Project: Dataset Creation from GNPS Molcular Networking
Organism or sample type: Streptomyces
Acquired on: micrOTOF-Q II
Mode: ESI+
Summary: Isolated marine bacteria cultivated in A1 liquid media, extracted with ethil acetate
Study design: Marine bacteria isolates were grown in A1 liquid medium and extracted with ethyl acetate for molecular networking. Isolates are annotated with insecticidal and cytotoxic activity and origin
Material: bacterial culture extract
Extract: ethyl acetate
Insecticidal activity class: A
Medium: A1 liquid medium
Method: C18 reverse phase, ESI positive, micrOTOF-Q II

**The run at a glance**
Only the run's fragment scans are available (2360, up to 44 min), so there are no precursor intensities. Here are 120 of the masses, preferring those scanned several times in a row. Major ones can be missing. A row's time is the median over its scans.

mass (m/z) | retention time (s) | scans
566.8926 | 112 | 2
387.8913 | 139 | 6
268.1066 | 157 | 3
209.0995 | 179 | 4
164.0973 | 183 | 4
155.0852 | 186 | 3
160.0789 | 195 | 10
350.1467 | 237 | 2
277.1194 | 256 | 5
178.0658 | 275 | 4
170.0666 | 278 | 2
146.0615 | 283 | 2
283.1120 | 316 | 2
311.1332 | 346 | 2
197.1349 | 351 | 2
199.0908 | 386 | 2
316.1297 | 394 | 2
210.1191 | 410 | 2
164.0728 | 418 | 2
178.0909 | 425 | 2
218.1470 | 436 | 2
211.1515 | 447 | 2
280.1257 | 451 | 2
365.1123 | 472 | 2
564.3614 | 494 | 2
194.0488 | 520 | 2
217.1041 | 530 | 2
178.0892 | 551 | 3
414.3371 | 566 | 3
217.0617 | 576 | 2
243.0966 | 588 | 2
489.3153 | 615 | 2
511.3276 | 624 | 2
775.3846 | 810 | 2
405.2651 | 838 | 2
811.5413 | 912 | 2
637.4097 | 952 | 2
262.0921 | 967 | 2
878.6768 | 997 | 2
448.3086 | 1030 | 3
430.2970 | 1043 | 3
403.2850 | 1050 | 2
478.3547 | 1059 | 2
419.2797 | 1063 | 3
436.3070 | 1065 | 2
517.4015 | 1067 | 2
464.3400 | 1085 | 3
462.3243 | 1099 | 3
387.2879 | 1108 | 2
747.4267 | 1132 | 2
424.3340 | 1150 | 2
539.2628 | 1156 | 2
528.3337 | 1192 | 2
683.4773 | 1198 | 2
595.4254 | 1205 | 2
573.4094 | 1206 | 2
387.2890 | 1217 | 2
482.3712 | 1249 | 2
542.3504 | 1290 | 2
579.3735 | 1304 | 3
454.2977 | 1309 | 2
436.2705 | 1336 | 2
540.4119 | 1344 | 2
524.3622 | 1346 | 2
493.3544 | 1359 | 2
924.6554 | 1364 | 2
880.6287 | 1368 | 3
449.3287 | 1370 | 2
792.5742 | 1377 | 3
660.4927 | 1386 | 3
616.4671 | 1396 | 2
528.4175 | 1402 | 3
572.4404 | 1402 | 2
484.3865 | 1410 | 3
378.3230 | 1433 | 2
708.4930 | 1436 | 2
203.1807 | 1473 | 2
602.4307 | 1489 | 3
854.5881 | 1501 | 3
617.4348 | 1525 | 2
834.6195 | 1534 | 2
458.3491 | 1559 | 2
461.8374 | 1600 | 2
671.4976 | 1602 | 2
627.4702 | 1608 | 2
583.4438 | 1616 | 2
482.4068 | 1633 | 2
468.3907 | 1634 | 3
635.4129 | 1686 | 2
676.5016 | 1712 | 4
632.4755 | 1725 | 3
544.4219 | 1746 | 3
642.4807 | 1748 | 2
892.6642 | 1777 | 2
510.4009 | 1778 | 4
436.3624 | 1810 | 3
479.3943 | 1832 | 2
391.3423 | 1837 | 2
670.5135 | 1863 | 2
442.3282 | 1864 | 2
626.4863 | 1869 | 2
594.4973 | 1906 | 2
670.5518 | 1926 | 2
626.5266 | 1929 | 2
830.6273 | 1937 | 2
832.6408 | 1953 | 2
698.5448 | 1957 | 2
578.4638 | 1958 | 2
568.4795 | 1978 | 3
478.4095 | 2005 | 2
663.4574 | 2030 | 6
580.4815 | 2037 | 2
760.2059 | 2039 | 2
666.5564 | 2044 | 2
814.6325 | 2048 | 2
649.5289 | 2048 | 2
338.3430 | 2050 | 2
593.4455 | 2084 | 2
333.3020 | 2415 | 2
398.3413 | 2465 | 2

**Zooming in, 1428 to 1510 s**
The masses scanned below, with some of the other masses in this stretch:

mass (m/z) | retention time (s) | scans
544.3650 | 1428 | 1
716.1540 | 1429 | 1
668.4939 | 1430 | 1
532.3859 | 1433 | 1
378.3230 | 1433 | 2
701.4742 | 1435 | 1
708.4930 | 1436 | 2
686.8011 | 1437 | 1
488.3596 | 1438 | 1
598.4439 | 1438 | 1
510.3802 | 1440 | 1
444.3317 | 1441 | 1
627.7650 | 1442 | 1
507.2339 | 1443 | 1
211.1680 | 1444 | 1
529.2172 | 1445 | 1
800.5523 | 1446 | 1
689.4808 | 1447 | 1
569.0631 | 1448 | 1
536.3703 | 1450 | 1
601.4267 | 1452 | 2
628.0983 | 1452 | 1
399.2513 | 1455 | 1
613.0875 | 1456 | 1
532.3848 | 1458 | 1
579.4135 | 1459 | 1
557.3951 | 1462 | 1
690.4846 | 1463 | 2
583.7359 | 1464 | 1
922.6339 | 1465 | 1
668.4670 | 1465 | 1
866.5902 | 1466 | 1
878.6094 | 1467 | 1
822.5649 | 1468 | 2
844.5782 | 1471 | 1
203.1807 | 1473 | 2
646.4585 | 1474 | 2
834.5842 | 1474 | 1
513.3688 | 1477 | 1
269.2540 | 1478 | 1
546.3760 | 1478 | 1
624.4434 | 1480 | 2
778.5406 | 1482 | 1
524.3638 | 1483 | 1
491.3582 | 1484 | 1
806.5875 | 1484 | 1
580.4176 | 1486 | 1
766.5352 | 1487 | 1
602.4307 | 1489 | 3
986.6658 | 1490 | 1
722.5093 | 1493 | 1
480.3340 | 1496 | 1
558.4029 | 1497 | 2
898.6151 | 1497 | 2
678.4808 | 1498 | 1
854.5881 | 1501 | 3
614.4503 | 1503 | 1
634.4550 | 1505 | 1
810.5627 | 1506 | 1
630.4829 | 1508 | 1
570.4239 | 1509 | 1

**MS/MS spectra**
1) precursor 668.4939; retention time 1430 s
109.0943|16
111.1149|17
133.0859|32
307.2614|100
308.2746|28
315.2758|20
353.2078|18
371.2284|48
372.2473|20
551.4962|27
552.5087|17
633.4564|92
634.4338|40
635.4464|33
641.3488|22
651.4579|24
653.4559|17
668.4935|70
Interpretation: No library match. No formula scored well. Precursor loses NH3 to 651.4579. Small ions: 111.1149 C8H15+.

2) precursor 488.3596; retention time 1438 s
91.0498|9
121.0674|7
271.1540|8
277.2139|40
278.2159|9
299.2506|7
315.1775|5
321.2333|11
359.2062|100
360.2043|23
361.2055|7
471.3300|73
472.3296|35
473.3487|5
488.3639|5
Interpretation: The ion is C26H50NO7+.
Assigned peaks: 271.1540 C14H23O5+; 315.1775 C16H27O6+; 359.2062 C18H31O7+; 471.3300 C26H47O7+; 472.3296 C25H46NO7+

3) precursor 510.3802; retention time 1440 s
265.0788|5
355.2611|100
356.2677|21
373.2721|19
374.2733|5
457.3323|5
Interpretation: Likely formula C29H48O6 ([M+NH4]+, ion C29H52NO6+). Much of the strong signal is not assigned to this ion.

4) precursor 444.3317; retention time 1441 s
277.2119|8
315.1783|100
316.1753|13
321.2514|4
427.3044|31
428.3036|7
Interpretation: Likely CC(C)(C)CC(C)(C)c1ccc(OCCOCCOCCOCCOCCO)cc1 (C24H42O6, [M+NH4]+).
Assigned peaks: 315.1783 C16H27O6+; 316.1753 C15H26NO6+; 427.3044 C24H43O6+
Candidates for C24H42O6 [M+NH4]+, with the chance of each: CC(C)(C)CC(C)(C)c1ccc(OCCOCCOCCOCCOCCO)cc1: 0.71; other: 0.29

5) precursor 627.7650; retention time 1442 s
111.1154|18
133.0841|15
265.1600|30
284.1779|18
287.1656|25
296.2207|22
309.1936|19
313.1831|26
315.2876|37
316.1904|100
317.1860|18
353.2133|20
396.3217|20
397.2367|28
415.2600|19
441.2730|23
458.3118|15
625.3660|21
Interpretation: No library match. No formula scored well. Small ions: 111.1154 C8H15+.

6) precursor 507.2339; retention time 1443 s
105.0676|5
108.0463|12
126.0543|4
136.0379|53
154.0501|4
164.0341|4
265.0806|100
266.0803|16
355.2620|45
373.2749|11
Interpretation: Likely formula C25H34N2O9 ([M+H]+, ion C25H35N2O9+). Likely class: Benzene and substituted derivatives.
Assigned peaks: 105.0676 C8H9+; 126.0543 C6H8NO2+; 136.0379 C7H6NO2+; 154.0501 C7H8NO3+; 164.0341 C8H6NO3+; 265.0806 C12H13N2O5+; 266.0803 C16H12NO3+
Candidates for C25H34N2O9 [M+H]+, with the chance of each: CCCC1C(=O)OC(C)C(NC(=O)c2cccc(NC=O)c2O)C(=O)OC(C)C1OC(=O)CC(C)C: 0.15; Antimycin A4, CCCCC1C(=O)OC(C)C(NC(=O)c2cccc(NC=O)c2O)C(=O)OC(C)C1OC(=O)CCC: 0.12; CCCCC1C(=O)OC(C)C(NC(=O)c2cccc(NC=O)c2O)C(=O)OCC1OC(=O)CC(C)C: 0.07; CCCCC1C(=O)OC(C)C(NC(=O)c2cccc(NC=O)c2O)C(=O)OC(C)C1OCC1COC1: 0.04; CCCCC1C(=O)OC(C)C(NC(=O)c2cccc(NC=O)c2O)C(=O)OC(C)C1CCCC(=O)O: 0.03; other: 0.59

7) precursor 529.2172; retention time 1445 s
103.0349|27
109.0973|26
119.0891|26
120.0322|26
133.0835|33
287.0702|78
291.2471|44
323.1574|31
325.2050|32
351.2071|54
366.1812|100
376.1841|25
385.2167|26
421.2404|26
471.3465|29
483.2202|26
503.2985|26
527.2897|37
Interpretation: Comes out with scan 6, and together they fit one molecule, C25H34N2O9, as [M+H]+ there and [M+Na]+ here. That would make the ion C25H34N2NaO9+.

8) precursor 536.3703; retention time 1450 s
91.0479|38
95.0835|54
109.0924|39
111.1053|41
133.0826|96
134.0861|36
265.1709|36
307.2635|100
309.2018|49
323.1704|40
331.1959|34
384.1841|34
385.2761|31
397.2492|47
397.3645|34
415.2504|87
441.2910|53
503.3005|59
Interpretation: Ion formula probably C27H55NO7P+. This scan alone may not settle the call.

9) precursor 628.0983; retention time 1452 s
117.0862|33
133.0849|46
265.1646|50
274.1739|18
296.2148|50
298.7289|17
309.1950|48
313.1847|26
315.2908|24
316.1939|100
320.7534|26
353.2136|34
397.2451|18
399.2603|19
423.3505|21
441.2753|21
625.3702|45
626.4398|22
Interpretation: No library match. No formula scored well.

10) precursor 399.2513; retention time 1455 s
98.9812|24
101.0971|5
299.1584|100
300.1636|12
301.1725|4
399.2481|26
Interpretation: Likely Tri(butoxyethyl)phosphate, CCCCOCCOP(=O)(OCCOCCCC)OCCOCCCC or a close isomer (C18H39O7P, [M+H]+). Likely class: Organic phosphoric acids and derivatives.
Assigned peaks: 101.0971 C6H13O+; 299.1584 C12H28O6P+; 399.2481 C18H40O7P+ (precursor)
Candidates for C18H39O7P [M+H]+, with the chance of each: Tri(butoxyethyl)phosphate, CCCCOCCOP(=O)(OCCOCCCC)OCCOCCCC: 0.54; tris[1-(2-methylpropoxy)ethyl] phosphate, CC(C)COC(C)OP(=O)(OC(C)OCC(C)C)OC(C)OCC(C)C: 0.14; other: 0.32

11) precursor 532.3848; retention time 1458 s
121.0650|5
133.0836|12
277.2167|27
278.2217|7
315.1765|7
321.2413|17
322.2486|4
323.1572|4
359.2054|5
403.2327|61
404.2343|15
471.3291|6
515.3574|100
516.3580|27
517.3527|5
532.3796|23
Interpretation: [M+NH4]+ of C28H50O8; a weak lead is CC(C)(C)CC(C)(C)c1ccc(OCCOCCOCCOCCOCCOCCOCCO)cc1 or something close to it. Likely class: Benzene and substituted derivatives.
Assigned peaks: 121.0650 C8H9O+; 277.2167 C18H29O2+; 315.1765 C16H27O6+; 359.2054 C18H31O7+; 403.2327 C20H35O8+; 471.3291 C26H47O7+; 515.3574 C28H51O8+; 532.3796 C28H54NO8+ (precursor)
Candidates for C28H50O8 [M+NH4]+, with the chance of each: CC(C)(C)CC(C)(C)c1ccc(OCCOCCOCCOCCOCCOCCOCCO)cc1: 0.37; CCCCCC(C)(C)c1ccc(OCCOCCOCCOCCOCCOCCOCCO)cc1: 0.03; other: 0.60

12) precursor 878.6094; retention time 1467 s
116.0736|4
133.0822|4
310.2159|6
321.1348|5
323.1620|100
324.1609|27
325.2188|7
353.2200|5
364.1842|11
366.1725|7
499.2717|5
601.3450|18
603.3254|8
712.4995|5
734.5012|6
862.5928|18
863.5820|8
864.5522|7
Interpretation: Ion formula probably C42H88NO17+. This spectrum alone may not be enough to confirm it.
Assigned peaks: 310.2159 C21H28NO+; 323.1620 C21H23O3+; 325.2188 C15H33O7+; 366.1725 C15H28NO9+

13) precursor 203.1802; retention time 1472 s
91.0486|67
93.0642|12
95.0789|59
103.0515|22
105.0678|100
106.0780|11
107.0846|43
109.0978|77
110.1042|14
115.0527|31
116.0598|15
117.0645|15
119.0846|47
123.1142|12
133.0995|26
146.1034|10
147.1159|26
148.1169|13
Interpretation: Ion formula probably C15H23+. This spectrum alone may not be enough to confirm it. Much of the strong signal is not assigned to this ion.

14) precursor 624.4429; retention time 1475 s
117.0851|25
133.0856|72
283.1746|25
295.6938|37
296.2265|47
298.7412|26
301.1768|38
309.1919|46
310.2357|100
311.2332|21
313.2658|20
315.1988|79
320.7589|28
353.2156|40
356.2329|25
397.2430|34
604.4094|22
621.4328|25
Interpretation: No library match. Formula candidates: C35H63NO6P+ 0.13.

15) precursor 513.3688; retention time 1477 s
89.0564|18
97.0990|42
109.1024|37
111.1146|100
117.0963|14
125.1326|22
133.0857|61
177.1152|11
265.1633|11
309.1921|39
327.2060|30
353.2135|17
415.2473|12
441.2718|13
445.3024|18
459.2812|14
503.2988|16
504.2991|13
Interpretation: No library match. No formula scored well. Precursor loses C5H8 to 445.3024. Small ions: 125.1326 C9H17+, 111.1146 C8H15+, 109.1024 C8H13+, 97.0990 C7H13+.

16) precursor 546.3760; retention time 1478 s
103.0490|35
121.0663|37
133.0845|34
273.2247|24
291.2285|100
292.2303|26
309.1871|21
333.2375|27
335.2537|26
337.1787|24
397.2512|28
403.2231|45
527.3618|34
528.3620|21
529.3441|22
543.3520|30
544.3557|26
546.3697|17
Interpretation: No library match. Formula candidates: C31H52N3O3S+ 0.20. Precursor loses NH3 to 529.3441, H2O to 528.3620.

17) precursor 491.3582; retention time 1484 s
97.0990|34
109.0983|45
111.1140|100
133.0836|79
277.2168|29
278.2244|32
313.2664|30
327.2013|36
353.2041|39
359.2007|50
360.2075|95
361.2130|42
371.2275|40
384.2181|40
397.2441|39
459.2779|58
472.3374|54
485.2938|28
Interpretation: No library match. No formula scored well. Small ions: 97.0990 C7H13+.

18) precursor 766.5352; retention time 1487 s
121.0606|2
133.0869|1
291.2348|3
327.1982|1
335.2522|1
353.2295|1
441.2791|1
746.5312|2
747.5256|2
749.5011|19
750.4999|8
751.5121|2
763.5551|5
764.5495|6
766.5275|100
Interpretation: Ion formula probably C39H76NO13+.
Assigned peaks: 133.0869 C6H13O3+; 327.1982 C14H31O8+; 353.2295 C20H33O5+; 749.5011 C39H73O13+; 750.4999 C38H72NO13+; 766.5275 C39H76NO13+ (precursor)

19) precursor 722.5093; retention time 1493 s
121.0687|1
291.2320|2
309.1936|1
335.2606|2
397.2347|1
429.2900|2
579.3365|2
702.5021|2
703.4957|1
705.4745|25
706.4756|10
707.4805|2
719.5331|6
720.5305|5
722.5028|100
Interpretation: Ion formula probably C37H72NO12+.
Assigned peaks: 291.2320 C19H31O2+; 397.2347 C25H33O4+; 579.3365 C28H51O12+; 705.4745 C37H69O12+; 722.5028 C37H72NO12+ (precursor)

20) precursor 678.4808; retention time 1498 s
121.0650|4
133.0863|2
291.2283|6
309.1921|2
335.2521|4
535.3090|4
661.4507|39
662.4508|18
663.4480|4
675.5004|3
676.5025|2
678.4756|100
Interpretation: The ion is C35H68NO11+.
Assigned peaks: 121.0650 C8H9O+; 133.0863 C6H13O3+; 291.2283 C19H31O2+; 535.3090 C26H47O11+; 661.4507 C35H65O11+; 662.4508 C34H64NO11+; 678.4756 C35H68NO11+ (precursor)

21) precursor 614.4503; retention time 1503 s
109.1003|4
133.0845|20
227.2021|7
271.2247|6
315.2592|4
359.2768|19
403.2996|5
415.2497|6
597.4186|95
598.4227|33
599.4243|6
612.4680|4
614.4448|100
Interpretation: Ion formula probably C30H64NO11+. This spectrum alone may not be enough to confirm it.
Assigned peaks: 109.1003 C8H13+; 133.0845 C6H13O3+; 227.2021 C14H27O2+; 271.2247 C16H31O3+; 415.2497 C18H39O10+; 597.4186 C30H61O11+; 614.4448 C30H64NO11+ (precursor)
Candidates for C30H60O11 [M+NH4]+, with the chance of each: CCCCCCCCCCCC(=O)OCCOCCOCCOCCOCCOCCOCCOCCOCCO: 0.29; other: 0.71

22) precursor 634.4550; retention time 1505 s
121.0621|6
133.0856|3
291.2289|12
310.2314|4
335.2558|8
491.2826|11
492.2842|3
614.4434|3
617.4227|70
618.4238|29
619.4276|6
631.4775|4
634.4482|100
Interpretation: The ion is C33H64NO10+.
Assigned peaks: 133.0856 C6H13O3+; 291.2289 C19H31O2+; 335.2558 C21H35O3+; 491.2826 C24H43O10+; 617.4227 C33H61O10+; 634.4482 C33H64NO10+ (precursor)

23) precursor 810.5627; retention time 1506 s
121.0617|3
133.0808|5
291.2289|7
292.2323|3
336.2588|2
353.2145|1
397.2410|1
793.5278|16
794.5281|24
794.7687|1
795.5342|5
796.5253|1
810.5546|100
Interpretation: Ion formula probably C41H80NO14+.
Assigned peaks: 291.2289 C19H31O2+; 353.2145 C16H33O8+; 397.2410 C18H37O9+; 793.5278 C41H77O14+; 794.5281 C40H76NO14+; 810.5546 C41H80NO14+ (precursor)

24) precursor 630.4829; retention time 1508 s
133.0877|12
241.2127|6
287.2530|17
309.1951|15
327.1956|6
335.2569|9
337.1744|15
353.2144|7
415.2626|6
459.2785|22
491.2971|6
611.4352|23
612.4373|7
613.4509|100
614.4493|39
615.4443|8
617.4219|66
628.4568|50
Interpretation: Ion formula probably C31H68NO11+.
Assigned peaks: 241.2127 C15H29O2+; 327.1956 C21H27O3+; 335.2569 C21H35O3+; 459.2785 C20H43O11+; 613.4509 C31H65O11+; 614.4493 C30H64NO11+

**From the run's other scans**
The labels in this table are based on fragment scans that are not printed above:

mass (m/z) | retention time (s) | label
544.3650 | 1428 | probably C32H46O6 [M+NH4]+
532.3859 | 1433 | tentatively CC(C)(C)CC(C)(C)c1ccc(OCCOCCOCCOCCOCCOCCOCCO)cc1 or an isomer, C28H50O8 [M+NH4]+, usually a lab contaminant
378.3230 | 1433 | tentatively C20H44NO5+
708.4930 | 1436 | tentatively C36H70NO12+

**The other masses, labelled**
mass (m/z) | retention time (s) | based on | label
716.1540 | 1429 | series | likely a PEG-type polymer or detergent, in a series with steps of C2H4O
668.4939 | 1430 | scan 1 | unassigned
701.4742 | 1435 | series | likely a PEG-type polymer or detergent, in a series with steps of C2H4O
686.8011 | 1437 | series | likely a PEG-type polymer or detergent, in a series with steps of C2H4O
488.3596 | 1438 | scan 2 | C26H50NO7+
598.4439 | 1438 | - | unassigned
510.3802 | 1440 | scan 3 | probably C29H48O6 [M+NH4]+ (the spectrum may be mixed)
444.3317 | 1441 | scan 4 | likely CC(C)(C)CC(C)(C)c1ccc(OCCOCCOCCOCCOCCO)cc1, C24H42O6 [M+NH4]+, usually a lab contaminant
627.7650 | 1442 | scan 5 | unassigned
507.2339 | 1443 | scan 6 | probably C25H34N2O9 [M+H]+
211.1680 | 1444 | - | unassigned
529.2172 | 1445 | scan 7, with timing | probably [M+Na]+ of the molecule that gives 507.2339 (C25H34N2O9)
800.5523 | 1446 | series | likely a PEG-type polymer or detergent, in a series with steps of C2H4O
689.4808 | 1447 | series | likely a PEG-type polymer or detergent, in a series with steps of C2H4O
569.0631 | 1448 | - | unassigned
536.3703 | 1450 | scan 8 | tentatively C27H55NO7P+
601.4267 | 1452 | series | likely a PEG-type polymer or detergent, in a series with steps of C2H4O
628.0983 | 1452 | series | likely a PEG-type polymer or detergent, in a series with steps of C2H4O
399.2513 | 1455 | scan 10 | likely Tri(butoxyethyl)phosphate or an isomer, C18H39O7P [M+H]+, usually a lab contaminant
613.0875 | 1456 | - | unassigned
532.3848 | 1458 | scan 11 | tentatively CC(C)(C)CC(C)(C)c1ccc(OCCOCCOCCOCCOCCOCCOCCO)cc1 or an isomer, C28H50O8 [M+NH4]+, usually a lab contaminant
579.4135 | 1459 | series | likely a PEG-type polymer or detergent, in a series with steps of C2H4O
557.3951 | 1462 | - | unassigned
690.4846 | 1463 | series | likely a PEG-type polymer or detergent, in a series with steps of C2H4O
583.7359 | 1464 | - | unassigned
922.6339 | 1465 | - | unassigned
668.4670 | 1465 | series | likely a PEG-type polymer or detergent, in a series with steps of C2H4O
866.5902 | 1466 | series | likely a PEG-type polymer or detergent, in a series with steps of C2H4O
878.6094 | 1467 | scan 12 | tentatively C42H88NO17+
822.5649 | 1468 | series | likely a PEG-type polymer or detergent, in a series with steps of C2H4O
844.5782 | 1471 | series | likely a PEG-type polymer or detergent, in a series with steps of C2H4O
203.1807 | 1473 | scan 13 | tentatively C15H23+ (the spectrum may be mixed)
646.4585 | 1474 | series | likely a PEG-type polymer or detergent, in a series with steps of C2H4O
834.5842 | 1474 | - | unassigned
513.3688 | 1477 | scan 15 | unassigned
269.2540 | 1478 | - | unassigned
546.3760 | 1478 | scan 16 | unassigned
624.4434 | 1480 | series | likely a PEG-type polymer or detergent, in a series with steps of C2H4O
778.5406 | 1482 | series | likely a PEG-type polymer or detergent, in a series with steps of C2H4O
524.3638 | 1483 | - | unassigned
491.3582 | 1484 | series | likely a PEG-type polymer or detergent, in a series with steps of C2H4O
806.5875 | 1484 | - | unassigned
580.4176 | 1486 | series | likely a PEG-type polymer or detergent, in a series with steps of C2H4O
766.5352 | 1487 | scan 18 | tentatively C39H76NO13+, in a PEG-type series, so probably a contaminant
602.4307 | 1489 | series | likely a PEG-type polymer or detergent, in a series with steps of C2H4O
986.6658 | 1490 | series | likely a PEG-type polymer or detergent, in a series with steps of C2H4O
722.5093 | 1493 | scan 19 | tentatively C37H72NO12+, in a PEG-type series, so probably a contaminant
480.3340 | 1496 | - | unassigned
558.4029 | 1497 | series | likely a PEG-type polymer or detergent, in a series with steps of C2H4O
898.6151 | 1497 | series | likely a PEG-type polymer or detergent, in a series with steps of C2H4O
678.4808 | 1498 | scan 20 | C35H68NO11+, in a PEG-type series, so probably a contaminant
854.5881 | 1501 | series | likely a PEG-type polymer or detergent, in a series with steps of C2H4O
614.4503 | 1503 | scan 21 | tentatively C30H64NO11+
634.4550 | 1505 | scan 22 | C33H64NO10+
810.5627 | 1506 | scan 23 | tentatively C41H80NO14+, in a PEG-type series, so probably a contaminant
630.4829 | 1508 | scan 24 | tentatively C31H68NO11+
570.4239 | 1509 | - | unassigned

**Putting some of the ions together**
- At 1443 s, 2 masses probably come from one molecule, C25H34N2O9: 507.2339 [M+H]+ and 529.2172 [M+Na]+.